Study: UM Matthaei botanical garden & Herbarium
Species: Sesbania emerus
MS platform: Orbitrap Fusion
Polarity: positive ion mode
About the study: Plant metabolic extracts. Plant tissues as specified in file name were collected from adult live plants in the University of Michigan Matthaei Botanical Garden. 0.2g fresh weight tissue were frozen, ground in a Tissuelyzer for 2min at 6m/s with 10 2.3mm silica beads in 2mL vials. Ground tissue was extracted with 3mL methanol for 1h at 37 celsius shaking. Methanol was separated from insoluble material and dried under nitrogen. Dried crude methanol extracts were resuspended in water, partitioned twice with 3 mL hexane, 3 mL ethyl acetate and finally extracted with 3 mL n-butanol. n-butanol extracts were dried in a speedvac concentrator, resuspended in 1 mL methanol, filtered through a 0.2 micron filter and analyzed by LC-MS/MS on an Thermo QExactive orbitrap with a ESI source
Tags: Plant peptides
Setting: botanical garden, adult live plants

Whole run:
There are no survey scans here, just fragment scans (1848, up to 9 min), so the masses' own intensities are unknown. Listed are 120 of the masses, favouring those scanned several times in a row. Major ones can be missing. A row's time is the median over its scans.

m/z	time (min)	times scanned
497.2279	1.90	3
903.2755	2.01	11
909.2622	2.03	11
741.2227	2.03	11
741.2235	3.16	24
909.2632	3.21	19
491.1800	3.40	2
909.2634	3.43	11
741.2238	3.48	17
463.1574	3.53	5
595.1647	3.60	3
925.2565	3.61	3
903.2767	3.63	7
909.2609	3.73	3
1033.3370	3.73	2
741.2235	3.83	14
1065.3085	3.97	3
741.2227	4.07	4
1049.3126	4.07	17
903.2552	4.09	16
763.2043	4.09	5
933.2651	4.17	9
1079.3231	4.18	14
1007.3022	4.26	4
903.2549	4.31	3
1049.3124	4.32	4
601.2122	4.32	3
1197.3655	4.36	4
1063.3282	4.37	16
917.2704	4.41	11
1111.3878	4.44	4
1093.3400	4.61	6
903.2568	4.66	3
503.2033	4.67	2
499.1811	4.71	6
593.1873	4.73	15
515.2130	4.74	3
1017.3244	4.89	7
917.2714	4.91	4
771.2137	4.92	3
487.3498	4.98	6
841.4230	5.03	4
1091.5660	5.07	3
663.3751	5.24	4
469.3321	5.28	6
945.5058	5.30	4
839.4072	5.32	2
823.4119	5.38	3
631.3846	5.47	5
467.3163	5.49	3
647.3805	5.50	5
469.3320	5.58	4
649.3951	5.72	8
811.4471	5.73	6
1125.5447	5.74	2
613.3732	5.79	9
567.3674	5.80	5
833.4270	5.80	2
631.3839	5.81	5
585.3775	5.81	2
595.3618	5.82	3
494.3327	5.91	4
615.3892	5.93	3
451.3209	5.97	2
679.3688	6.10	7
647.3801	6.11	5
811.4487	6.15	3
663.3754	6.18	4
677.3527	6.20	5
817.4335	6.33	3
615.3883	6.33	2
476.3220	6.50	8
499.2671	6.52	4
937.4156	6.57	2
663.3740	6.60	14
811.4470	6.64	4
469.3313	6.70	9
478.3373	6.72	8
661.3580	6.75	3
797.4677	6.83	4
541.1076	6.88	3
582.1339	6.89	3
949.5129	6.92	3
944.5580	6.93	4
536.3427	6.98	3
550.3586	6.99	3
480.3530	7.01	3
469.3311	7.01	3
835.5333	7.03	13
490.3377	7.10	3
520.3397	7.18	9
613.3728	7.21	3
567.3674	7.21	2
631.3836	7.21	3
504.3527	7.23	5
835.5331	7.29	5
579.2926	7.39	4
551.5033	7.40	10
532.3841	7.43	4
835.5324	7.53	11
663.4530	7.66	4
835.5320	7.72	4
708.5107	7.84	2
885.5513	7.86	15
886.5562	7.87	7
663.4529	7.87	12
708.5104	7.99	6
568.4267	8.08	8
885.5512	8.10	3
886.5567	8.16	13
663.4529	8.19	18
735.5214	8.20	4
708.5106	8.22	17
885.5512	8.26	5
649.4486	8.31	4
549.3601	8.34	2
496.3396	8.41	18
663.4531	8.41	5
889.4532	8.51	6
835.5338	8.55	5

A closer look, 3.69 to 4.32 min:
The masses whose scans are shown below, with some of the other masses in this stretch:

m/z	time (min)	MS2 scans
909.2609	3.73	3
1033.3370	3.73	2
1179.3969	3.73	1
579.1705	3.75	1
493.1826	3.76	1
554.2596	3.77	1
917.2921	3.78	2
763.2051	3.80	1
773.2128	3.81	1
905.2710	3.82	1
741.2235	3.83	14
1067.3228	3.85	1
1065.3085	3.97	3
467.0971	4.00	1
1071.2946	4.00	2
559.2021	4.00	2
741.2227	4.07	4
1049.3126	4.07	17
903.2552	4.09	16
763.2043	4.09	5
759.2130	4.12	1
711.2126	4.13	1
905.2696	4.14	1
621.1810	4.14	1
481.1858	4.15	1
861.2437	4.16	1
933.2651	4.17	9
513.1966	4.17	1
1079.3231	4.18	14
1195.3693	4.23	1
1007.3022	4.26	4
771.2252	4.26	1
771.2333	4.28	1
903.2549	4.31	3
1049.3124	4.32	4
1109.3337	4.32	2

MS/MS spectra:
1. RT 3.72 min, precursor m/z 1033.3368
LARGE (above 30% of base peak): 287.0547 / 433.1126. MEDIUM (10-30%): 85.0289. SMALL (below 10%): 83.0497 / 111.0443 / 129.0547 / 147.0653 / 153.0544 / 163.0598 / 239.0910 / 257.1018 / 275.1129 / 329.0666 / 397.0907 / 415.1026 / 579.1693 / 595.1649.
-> Ion formula C45H61O27+; adduct and structure open. Confidence 0.94. Class: Flavonoids.
Assigned peaks: 85.0289 = C4H5O2+; 129.0547 = C6H9O3+; 287.0547 = C15H11O6+; 433.1126 = C21H21O10+

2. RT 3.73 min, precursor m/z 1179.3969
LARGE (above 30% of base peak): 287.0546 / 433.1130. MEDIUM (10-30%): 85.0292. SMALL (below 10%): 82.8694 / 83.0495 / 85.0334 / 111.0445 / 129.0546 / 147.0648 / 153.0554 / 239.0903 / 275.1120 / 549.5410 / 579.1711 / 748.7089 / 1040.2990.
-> Fragments with one fitting formula: 129.0546 C6H9O3+, 111.0445 C6H7O2+. No formula scored well. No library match.

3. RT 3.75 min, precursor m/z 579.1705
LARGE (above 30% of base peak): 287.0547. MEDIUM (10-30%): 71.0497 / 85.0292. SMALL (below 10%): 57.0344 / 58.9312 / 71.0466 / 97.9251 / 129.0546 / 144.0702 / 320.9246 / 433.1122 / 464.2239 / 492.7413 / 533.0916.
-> Neutral formula C27H30O14 ([M+H]+); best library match Kaempferitrin, SMILES CC1OC(Oc2cc(O)c3c(=O)c(OC4OC(C)C(O)C(O)C4O)c(-c4ccc(O)cc4)oc3c2)C(O)C(O)C1O. A positional isomer or stereoisomer could give the same spectrum.
Assigned peaks: 57.0344 = C3H5O+; 71.0497 = C4H7O+; 85.0292 = C4H5O2+; 129.0546 = C6H9O3+; 287.0547 = C15H11O6+; 433.1122 = C21H21O10+

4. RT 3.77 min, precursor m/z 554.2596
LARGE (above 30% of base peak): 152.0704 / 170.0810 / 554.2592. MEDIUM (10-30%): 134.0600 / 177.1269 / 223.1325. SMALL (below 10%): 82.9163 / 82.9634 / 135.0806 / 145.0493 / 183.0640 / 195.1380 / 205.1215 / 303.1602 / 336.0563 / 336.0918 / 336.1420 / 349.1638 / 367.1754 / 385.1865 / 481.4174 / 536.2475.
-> Precursor ion composition C27H40NO11+; no structure assigned.
Assigned peaks: 134.0600 = C8H8NO+; 135.0806 = C9H11O+; 145.0493 = C6H9O4+; 152.0704 = C8H10NO2+; 170.0810 = C8H12NO3+; 177.1269 = C12H17O+; 195.1380 = C12H19O2+; 205.1215 = C13H17O2+; 223.1325 = C13H19O3+; 303.1602 = C18H23O4+; 336.0563 = C11H14NO11+; 336.0918 = C12H18NO10+; 349.1638 = C19H25O6+; 367.1754 = C19H27O7+; 385.1865 = C19H29O8+; 536.2475 = C27H38NO10+ (H2O lost); 554.2592 = precursor

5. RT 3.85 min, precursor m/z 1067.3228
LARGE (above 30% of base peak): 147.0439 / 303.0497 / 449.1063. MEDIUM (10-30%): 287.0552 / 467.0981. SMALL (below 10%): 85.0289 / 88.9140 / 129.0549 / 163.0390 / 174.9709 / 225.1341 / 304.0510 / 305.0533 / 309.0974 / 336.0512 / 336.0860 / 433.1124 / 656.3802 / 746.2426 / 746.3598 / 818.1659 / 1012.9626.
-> Ion formula C48H59O27+; adduct and structure open. Another ion of the same compound would help confirm this. Confidence 0.92.
Assigned peaks: 85.0289 = C4H5O2+; 129.0549 = C6H9O3+; 147.0439 = C9H7O2+; 163.0390 = C9H7O3+; 287.0552 = C15H11O6+; 303.0497 = C15H11O7+; 309.0974 = C15H17O7+; 433.1124 = C21H21O10+; 449.1063 = C21H21O11+; 467.0981 = C24H19O10+

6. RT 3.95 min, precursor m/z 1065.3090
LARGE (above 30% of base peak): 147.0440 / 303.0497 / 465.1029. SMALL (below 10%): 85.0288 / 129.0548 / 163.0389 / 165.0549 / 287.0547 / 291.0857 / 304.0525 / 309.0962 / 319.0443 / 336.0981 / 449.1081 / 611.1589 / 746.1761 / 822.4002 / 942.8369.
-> Ion formula C48H57O27+; adduct and structure open. Confidence 0.99. Class: Flavonoids.
Assigned peaks: 85.0288 = C4H5O2+; 129.0548 = C6H9O3+; 147.0440 = C9H7O2+; 303.0497 = C15H11O7+; 449.1081 = C21H21O11+; 465.1029 = C21H21O12+

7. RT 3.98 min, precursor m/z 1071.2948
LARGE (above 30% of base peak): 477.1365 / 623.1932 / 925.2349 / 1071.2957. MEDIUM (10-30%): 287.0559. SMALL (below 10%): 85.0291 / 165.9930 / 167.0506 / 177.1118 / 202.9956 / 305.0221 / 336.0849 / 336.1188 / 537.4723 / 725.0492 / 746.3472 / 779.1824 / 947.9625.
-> Tentatively CC1OC(OCC2OC(Oc3c(-c4ccc(O)c(O)c4)oc4cc(OC5OC(C)C(O)C(O)C5O)cc(O)c4c3=O)C(OC3OC(C)C(OC(=O)C=Cc4ccc(O)cc4)C(O)C3O)C(O)C2O)C(O)C(O)C1O or a related isomer (C48H56O26, [M+Na]+). Confidence 0.52. Class: Flavonoids.
Assigned peaks: 85.0291 = C4H5O2+; 177.1118 = C8H17O4+; 287.0559 = C15H11O6+; 477.1365 = C21H26NaO11+; 725.0492 = C28H21O23+; 925.2349 = C42H46NaO22+; 1071.2957 = precursor
Possible structures for C48H56O26 [M+Na]+ (probability): CC1OC(OCC2OC(Oc3c(-c4ccc(O)c(O)c4)oc4cc(OC5OC(C)C(O)C(O)C5O)cc(O)c4c3=O)C(OC3OC(C)C(OC(=O)C=Cc4ccc(O)cc4)C(O)C3O)C(O)C2O)C(O)C(O)C1O, p=11%; CC1OC(OCC2OC(Oc3c(-c4ccc(O)c(O)c4)oc4c(OC5OC(C)C(O)C(O)C5O)ccc(O)c4c3=O)C(OC3OC(C)C(O)C(O)C3O)C(O)C2OC(=O)C=Cc2ccc(O)cc2)C(O)C(O)C1O, p=6%; CC1OC(OC2C(O)C(C)OC(OCC3OC(OC4C(C)OC(Oc5cc(O)c6c(=O)c(O)c(-c7ccc(O)c(O)c7)oc6c5)C(O)C4O)C(O)C(O)C3OC(=O)C=Cc3ccc(O)cc3)C2O)C(O)C(O)C1O, p=6%; CC1OC(OCC2OC(Oc3c(-c4ccc(O)c(O)c4)oc4cc(OC5OC(C)C(O)C(O)C5O)cc(O)c4c3=O)C(OC3OC(C)C(O)C(O)C3O)C(O)C2OC(=O)C=Cc2ccc(O)cc2)C(O)C(O)C1O, p=6%; CC1OC(OCC2OC(Oc3c(-c4ccc(O)c(O)c4)oc4c(OC5OC(C)C(O)C(O)C5O)ccc(O)c4c3=O)C(OC3OC(C)C(O)C(O)C3O)C(OC(=O)C=Cc3ccc(O)cc3)C2O)C(O)C(O)C1O, p=4%; something else, p=67%

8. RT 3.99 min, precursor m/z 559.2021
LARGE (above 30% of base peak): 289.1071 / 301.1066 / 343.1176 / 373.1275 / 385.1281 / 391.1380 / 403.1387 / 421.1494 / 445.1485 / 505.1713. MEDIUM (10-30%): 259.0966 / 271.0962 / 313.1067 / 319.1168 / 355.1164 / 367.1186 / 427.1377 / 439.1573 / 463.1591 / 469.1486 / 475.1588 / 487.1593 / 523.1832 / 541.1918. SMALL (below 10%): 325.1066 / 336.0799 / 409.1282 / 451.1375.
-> C25H35O14+; most likely C25H34O14 as [M+H]+. No structure assigned. Confidence 0.96.
Assigned peaks: 259.0966 = C15H15O4+; 271.0962 = C16H15O4+; 289.1071 = C16H17O5+; 301.1066 = C17H17O5+; 319.1168 = C17H19O6+; 391.1380 = C20H23O8+; 409.1282 = C23H21O7+; 421.1494 = C21H25O9+; 427.1377 = C23H23O8+; 445.1485 = C23H25O9+; 463.1591 = C23H27O10+; 469.1486 = C25H25O9+; 475.1588 = C24H27O10+; 487.1593 = C25H27O10+; 505.1713 = C25H29O11+ (3 H2O lost); 523.1832 = C25H31O12+ (2 H2O lost); 541.1918 = C25H33O13+ (H2O lost)

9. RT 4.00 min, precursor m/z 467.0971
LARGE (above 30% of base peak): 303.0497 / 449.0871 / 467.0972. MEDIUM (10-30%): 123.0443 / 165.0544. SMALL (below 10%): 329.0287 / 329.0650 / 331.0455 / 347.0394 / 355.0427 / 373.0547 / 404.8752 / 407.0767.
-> Ion formula C24H19O10+; adduct and structure open. Confidence 0.99. Class: Diarylheptanoids.
Assigned peaks: 123.0443 = C7H7O2+; 165.0544 = C9H9O3+; 303.0497 = C15H11O7+; 373.0547 = C18H13O9+ (C6H6O lost); 407.0767 = C22H15O8+ (C2H4O2 lost); 449.0871 = C24H17O9+ (H2O lost); 467.0972 = precursor

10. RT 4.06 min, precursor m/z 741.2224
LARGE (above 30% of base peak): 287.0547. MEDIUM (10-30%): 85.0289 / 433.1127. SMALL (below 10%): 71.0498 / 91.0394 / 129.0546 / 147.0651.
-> C33H41O19+; most likely C33H40O19 as [M+H]+. No structure assigned. Confidence 1.00.
Assigned peaks: 71.0498 = C4H7O+; 85.0289 = C4H5O2+; 129.0546 = C6H9O3+; 287.0547 = C15H11O6+; 433.1127 = C21H21O10+
Possible structures for C33H40O19 [M+H]+ (probability): Kaempferol-3-Glucoside-2''-Rhamnoside-7-Rhamnoside, CC1OC(Oc2cc(O)c3c(=O)c(OC4OC(CO)C(O)C(O)C4OC4OC(C)C(O)C(O)C4O)c(-c4ccc(O)cc4)oc3c2)C(O)C(O)C1O, p=16%; CC1OC(Oc2cc(O)c3c(=O)c(OC4OC(C)C(O)C(O)C4OC4OC(CO)C(O)C(O)C4O)c(-c4ccc(O)cc4)oc3c2)C(O)C(O)C1O, p=10%; CC1OC(Oc2c(-c3ccc(O)cc3)oc3cc(OC4OC(CO)C(O)C(O)C4OC4OC(C)C(O)C(O)C4O)cc(O)c3c2=O)C(O)C(O)C1O, p=9%; CC1OC(Oc2cc(O)c3c(=O)c(OC4OC(C)C(OC5OC(CO)C(O)C(O)C5O)C(O)C4O)c(-c4ccc(O)cc4)oc3c2)C(O)C(O)C1O, p=8%; something else, p=57%

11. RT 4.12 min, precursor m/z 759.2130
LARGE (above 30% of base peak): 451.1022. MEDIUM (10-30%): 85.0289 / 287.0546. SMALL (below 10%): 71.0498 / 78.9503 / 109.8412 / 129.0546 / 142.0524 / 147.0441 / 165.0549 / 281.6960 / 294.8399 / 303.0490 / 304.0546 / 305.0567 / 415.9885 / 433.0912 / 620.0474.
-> C36H39O18+; most likely C36H38O18 as [M+H]+. No structure assigned. Confidence 0.75.
Assigned peaks: 71.0498 = C4H7O+; 85.0289 = C4H5O2+; 129.0546 = C6H9O3+; 287.0546 = C15H11O6+; 303.0490 = C15H11O7+; 433.0912 = C24H17O8+; 451.1022 = C24H19O9+

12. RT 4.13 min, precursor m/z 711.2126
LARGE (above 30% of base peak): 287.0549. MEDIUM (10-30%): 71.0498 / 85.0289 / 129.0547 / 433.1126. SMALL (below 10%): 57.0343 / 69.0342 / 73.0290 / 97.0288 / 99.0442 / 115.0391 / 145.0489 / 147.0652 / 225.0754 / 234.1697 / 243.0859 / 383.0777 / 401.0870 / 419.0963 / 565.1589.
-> C32H39O18+; most likely C32H38O18 as [M+H]+. No structure assigned. Confidence 0.99. Class: Flavonoids.
Assigned peaks: 71.0498 = C4H7O+; 85.0289 = C4H5O2+; 97.0288 = C5H5O2+; 115.0391 = C5H7O3+; 129.0547 = C6H9O3+; 287.0549 = C15H11O6+; 433.1126 = C21H21O10+
Possible structures for C32H38O18 [M+H]+ (probability): hermannioside B, CC1OC(Oc2cc(O)c3c(=O)c(OC4OCC(O)C(O)C4OC4OC(C)C(O)C(O)C4O)c(-c4ccc(O)cc4)oc3c2)C(O)C(O)C1O, p=14%; something else, p=86%

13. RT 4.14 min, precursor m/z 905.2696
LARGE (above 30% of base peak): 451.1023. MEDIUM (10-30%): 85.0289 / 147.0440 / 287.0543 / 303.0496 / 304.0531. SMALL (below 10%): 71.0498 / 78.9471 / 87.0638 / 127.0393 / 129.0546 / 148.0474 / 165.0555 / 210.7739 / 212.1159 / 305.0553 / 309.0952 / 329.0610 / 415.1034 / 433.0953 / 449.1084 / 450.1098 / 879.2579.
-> Tentative composition C42H49O22+. Confidence 0.87. Class: Flavonoids.
Assigned peaks: 71.0498 = C4H7O+; 85.0289 = C4H5O2+; 129.0546 = C6H9O3+; 147.0440 = C9H7O2+; 287.0543 = C15H11O6+; 303.0496 = C15H11O7+; 451.1023 = C24H19O9+

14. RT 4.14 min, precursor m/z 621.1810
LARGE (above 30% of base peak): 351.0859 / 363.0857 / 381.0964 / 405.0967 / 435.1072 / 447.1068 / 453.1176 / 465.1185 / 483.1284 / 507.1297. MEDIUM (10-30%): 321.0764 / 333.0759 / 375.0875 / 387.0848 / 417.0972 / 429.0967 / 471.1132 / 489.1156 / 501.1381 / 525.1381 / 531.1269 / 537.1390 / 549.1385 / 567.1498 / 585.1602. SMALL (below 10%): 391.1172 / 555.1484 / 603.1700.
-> C29H33O15+; most likely C29H32O15 as [M+H]+. No structure assigned. Confidence 0.98.
Assigned peaks: 321.0764 = C19H13O5+; 333.0759 = C20H13O5+; 351.0859 = C20H15O6+; 363.0857 = C21H15O6+; 381.0964 = C21H17O7+; 391.1172 = C23H19O6+; 453.1176 = C24H21O9+; 471.1132 = C20H23O13+; 483.1284 = C25H23O10+; 501.1381 = C25H25O11+; 507.1297 = C27H23O10+; 525.1381 = C27H25O11+; 531.1269 = C29H23O10+; 537.1390 = C28H25O11+; 549.1385 = C29H25O11+; 555.1484 = C28H27O12+; 567.1498 = C29H27O12+ (3 H2O lost); 585.1602 = C29H29O13+ (2 H2O lost); 603.1700 = C29H31O14+ (H2O lost)

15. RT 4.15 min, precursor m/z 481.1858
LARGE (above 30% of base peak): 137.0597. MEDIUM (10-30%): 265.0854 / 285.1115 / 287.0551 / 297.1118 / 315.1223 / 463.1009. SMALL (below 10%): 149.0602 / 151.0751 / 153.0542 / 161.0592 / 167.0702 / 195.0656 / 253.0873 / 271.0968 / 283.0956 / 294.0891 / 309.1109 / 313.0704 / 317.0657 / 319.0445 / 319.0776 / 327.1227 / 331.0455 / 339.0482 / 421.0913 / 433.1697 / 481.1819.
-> Tentative composition C27H29O8+. Confidence 0.86.
Assigned peaks: 137.0597 = C8H9O2+; 167.0702 = C9H11O3+; 265.0854 = C17H13O3+; 271.0968 = C16H15O4+; 285.1115 = C17H17O4+; 287.0551 = C15H11O6+; 297.1118 = C18H17O4+; 315.1223 = C18H19O5+; 319.0445 = C15H11O8+; 481.1819 = precursor

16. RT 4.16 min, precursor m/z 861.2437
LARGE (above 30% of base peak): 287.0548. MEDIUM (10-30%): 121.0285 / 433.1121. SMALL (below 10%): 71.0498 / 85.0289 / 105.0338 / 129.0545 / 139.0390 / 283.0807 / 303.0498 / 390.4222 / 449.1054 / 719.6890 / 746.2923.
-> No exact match. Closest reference: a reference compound, CC1OC(OCC2OC(Oc3c(-c4ccc(O)cc4)oc4cc(OC5OC(C)C(O)C(O)C5O)cc(O)c4c3=O)C(O)C(O)C2OC(=O)C=Cc2ccc(O)cc2)C(O)C(O)C1O ([M+H]+ 887.2604), shifted by -26.0157 (-C2H2). (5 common, 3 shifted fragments) Formula C40H44O21, [M+H]+. Suggests C2H2 fewer. The link is tentative.
Assigned peaks: 71.0498 = C4H7O+; 85.0289 = C4H5O2+; 121.0285 = C7H5O2+; 129.0545 = C6H9O3+; 139.0390 = C7H7O3+; 283.0807 = C13H15O7+; 287.0548 = C15H11O6+; 433.1121 = C21H21O10+

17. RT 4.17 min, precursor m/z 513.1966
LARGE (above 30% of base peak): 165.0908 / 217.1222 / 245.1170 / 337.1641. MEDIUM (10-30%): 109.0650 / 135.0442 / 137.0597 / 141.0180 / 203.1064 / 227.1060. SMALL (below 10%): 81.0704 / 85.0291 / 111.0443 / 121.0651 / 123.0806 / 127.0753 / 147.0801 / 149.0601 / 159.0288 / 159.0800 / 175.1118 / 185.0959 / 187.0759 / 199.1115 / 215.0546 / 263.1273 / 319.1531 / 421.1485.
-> Ion formula C24H33O12+; adduct and structure open. Confidence 0.99.
Assigned peaks: 109.0650 = C7H9O+; 111.0443 = C6H7O2+; 121.0651 = C8H9O+; 123.0806 = C8H11O+; 135.0442 = C8H7O2+; 137.0597 = C8H9O2+; 141.0180 = C6H5O4+; 149.0601 = C9H9O2+; 159.0288 = C6H7O5+; 159.0800 = C11H11O+; 165.0908 = C10H13O2+; 175.1118 = C12H15O+; 199.1115 = C14H15O+; 203.1064 = C13H15O2+; 217.1222 = C14H17O2+; 227.1060 = C15H15O2+; 245.1170 = C15H17O3+; 263.1273 = C15H19O4+; 337.1641 = C18H25O6+

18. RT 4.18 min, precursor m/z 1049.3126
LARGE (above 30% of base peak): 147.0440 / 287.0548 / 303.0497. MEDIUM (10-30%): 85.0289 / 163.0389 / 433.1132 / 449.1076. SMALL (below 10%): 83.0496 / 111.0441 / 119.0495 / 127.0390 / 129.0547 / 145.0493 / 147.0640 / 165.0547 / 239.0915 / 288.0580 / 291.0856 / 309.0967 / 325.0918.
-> Appears at about the same time as scan 7, and the two masses fit one molecule, C48H56O26, as [M+Na]+ there and [M+H]+ here. From this scan alone: Tentatively CC1OC(OCC2OC(Oc3c(-c4ccc(O)c(O)c4)oc4cc(OC5OC(C)C(O)C(O)C5O)cc(O)c4c3=O)C(OC3OC(C)C(O)C(O)C3O)C(O)C2OC(=O)C=Cc2ccc(O)cc2)C(O)C(O)C1O or a related isomer (C48H56O26, [M+H]+). Confidence 0.53. Class: Flavonoids.
Assigned peaks: 85.0289 = C4H5O2+; 129.0547 = C6H9O3+; 147.0440 = C9H7O2+; 163.0389 = C9H7O3+; 287.0548 = C15H11O6+; 303.0497 = C15H11O7+; 309.0967 = C15H17O7+; 433.1132 = C21H21O10+; 449.1076 = C21H21O11+

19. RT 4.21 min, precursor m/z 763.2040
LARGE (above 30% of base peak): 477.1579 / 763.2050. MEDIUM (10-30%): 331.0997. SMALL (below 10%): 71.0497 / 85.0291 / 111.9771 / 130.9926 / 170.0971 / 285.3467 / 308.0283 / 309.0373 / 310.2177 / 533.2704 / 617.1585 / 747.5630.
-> Elutes with scan 10, and together they fit one molecule, C33H40O19, as [M+H]+ there and [M+Na]+ here. Clitorin, CC1OC(OCC2OC(Oc3c(-c4ccc(O)cc4)oc4cc(O)cc(O)c4c3=O)C(OC3OC(C)C(O)C(O)C3O)C(O)C2O)C(O)C(O)C1O or a close isomer (C33H40O19, [M+Na]+). Confidence 0.97. Class: Flavonoids.
Assigned peaks: 331.0997 = C12H20NaO9+; 477.1579 = C18H30NaO13+; 763.2050 = precursor
Possible structures for C33H40O19 [M+Na]+ (probability): Clitorin, CC1OC(OCC2OC(Oc3c(-c4ccc(O)cc4)oc4cc(O)cc(O)c4c3=O)C(OC3OC(C)C(O)C(O)C3O)C(O)C2O)C(O)C(O)C1O, p=22%; CC1OC(OCC2OC(Oc3c(-c4ccc(O)cc4)oc4cc(O)cc(O)c4c3=O)C(O)C(OC3OC(C)C(O)C(O)C3O)C2O)C(O)C(O)C1O, p=9%; something else, p=69%

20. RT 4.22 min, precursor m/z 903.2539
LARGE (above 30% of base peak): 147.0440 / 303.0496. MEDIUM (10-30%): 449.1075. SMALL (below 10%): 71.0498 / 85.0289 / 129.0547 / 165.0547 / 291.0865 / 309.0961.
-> C42H47O22+; most likely C42H46O22 as [M+H]+. No structure assigned. Confidence 0.99. Class: Flavonoids.
Assigned peaks: 85.0289 = C4H5O2+; 147.0440 = C9H7O2+; 303.0496 = C15H11O7+; 449.1075 = C21H21O11+
Possible structures for C42H46O22 [M+H]+ (probability): CC1OC(OCC2OC(Oc3c(-c4ccc(O)c(O)c4)oc4cc(OC5OC(C)C(O)C(O)C5O)cc(O)c4c3=O)C(O)C(O)C2OC(=O)C=Cc2ccc(O)cc2)C(O)C(O)C1O, p=19%; CC1OC(Oc2cc(O)c3c(=O)c(OC4OC(COC(=O)C=Cc5ccc(O)cc5)C(O)C(O)C4OC4OC(C)C(O)C(O)C4O)c(-c4ccc(O)c(O)c4)oc3c2)C(O)C(O)C1O, p=12%; Sarmenoside II, CC1OC(Oc2cc(O)c3c(=O)c(OC4OC(C)C(O)C(O)C4OC4OC(COC(=O)C=Cc5ccc(O)cc5)C(O)C(O)C4O)c(-c4ccc(O)c(O)c4)oc3c2)C(O)C(O)C1O, p=3%; something else, p=66%

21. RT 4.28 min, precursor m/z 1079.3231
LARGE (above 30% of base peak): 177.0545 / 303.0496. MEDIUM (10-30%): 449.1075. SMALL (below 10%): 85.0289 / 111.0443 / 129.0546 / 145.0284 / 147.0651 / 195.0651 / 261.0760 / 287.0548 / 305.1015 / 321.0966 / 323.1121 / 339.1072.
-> Ion formula C49H59O27+; adduct and structure open. Confidence 0.99. Class: Flavonoids.
Assigned peaks: 85.0289 = C4H5O2+; 129.0546 = C6H9O3+; 177.0545 = C10H9O3+; 303.0496 = C15H11O7+; 339.1072 = C16H19O8+; 449.1075 = C21H21O11+

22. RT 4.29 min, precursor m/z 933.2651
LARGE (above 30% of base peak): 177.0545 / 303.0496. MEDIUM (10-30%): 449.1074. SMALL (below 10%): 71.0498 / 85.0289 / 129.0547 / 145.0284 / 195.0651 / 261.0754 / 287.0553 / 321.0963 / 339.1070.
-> Ion formula C43H49O23+; adduct and structure open. Confidence 1.00. Class: Flavonoids.
Assigned peaks: 85.0289 = C4H5O2+; 177.0545 = C10H9O3+; 303.0496 = C15H11O7+; 449.1074 = C21H21O11+

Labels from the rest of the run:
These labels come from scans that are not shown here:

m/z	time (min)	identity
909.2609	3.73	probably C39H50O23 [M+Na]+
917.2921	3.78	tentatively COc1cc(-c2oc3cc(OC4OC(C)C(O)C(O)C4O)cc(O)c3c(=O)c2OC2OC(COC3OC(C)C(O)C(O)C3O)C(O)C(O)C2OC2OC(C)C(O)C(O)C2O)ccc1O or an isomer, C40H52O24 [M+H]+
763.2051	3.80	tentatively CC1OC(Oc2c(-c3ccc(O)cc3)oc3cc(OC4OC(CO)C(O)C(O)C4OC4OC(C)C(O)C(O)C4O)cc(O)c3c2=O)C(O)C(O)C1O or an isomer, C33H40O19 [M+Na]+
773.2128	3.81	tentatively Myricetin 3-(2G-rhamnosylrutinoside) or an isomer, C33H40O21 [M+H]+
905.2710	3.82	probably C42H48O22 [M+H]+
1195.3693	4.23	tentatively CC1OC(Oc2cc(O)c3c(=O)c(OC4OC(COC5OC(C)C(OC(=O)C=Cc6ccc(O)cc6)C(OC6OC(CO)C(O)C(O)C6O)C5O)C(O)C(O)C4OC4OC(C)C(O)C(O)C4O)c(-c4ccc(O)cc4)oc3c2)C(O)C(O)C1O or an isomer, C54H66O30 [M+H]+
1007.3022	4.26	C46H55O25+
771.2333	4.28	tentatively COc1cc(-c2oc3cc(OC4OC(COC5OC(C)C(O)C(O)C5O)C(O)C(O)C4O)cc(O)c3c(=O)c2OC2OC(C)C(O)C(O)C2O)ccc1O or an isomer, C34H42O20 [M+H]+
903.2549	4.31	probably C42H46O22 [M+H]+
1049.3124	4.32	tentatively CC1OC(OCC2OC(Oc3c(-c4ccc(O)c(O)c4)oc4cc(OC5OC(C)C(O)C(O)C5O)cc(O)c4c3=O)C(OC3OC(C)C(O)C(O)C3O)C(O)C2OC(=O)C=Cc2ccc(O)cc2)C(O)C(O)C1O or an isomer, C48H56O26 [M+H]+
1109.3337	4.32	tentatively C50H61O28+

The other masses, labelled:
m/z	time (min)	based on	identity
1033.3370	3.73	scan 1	C45H61O27+
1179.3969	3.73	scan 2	not assigned
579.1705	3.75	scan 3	putatively Kaempferitrin or an isomer, C27H30O14 [M+H]+
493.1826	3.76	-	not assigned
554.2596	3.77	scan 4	C27H40NO11+
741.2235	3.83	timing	probably [M+H]+ of the molecule that gives 763.2051 (C33H40O19)
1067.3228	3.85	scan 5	probably C48H59O27+
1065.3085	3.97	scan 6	C48H57O27+
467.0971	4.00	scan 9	C24H19O10+
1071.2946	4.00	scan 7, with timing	tentatively CC1OC(OCC2OC(Oc3c(-c4ccc(O)c(O)c4)oc4cc(OC5OC(C)C(O)C(O)C5O)cc(O)c4c3=O)C(OC3OC(C)C(OC(=O)C=Cc4ccc(O)cc4)C(O)C3O)C(O)C2O)C(O)C(O)C1O or an isomer, C48H56O26 [M+Na]+, though it may just be [M+Na]+ of the molecule that gives 1049.3126 (C48H56O26)
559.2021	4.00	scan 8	probably C25H34O14 [M+H]+
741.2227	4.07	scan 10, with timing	probably [M+H]+ of the molecule that gives 763.2043 (Clitorin or an isomer)
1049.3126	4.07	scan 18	tentatively CC1OC(OCC2OC(Oc3c(-c4ccc(O)c(O)c4)oc4cc(OC5OC(C)C(O)C(O)C5O)cc(O)c4c3=O)C(OC3OC(C)C(O)C(O)C3O)C(O)C2OC(=O)C=Cc2ccc(O)cc2)C(O)C(O)C1O or an isomer, C48H56O26 [M+H]+
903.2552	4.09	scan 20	probably C42H46O22 [M+H]+
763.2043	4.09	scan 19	Clitorin or an isomer, C33H40O19 [M+Na]+
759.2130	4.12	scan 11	probably C36H38O18 [M+H]+
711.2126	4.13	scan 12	probably C32H38O18 [M+H]+
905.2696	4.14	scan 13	tentatively C42H49O22+
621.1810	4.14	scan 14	probably C29H32O15 [M+H]+
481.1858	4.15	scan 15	tentatively C27H29O8+
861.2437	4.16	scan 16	probably C40H44O21 [M+H]+
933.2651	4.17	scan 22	C43H49O23+
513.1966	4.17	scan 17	C24H33O12+
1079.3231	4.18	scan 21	C49H59O27+
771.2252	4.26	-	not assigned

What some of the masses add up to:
- At 3.80 min, 2 masses probably come from one molecule, tentatively CC1OC(Oc2c(-c3ccc(O)cc3)oc3cc(OC4OC(CO)C(O)C(O)C4OC4OC(C)C(O)C(O)C4O)cc(O)c3c2=O)C(O)C(O)C1O or an isomer (C33H40O19): 763.2051 [M+Na]+ and 741.2235 [M+H]+.
- At 4.09 min, 2 masses probably come from one molecule, Clitorin or an isomer (C33H40O19): 763.2043 [M+Na]+ and 741.2227 [M+H]+.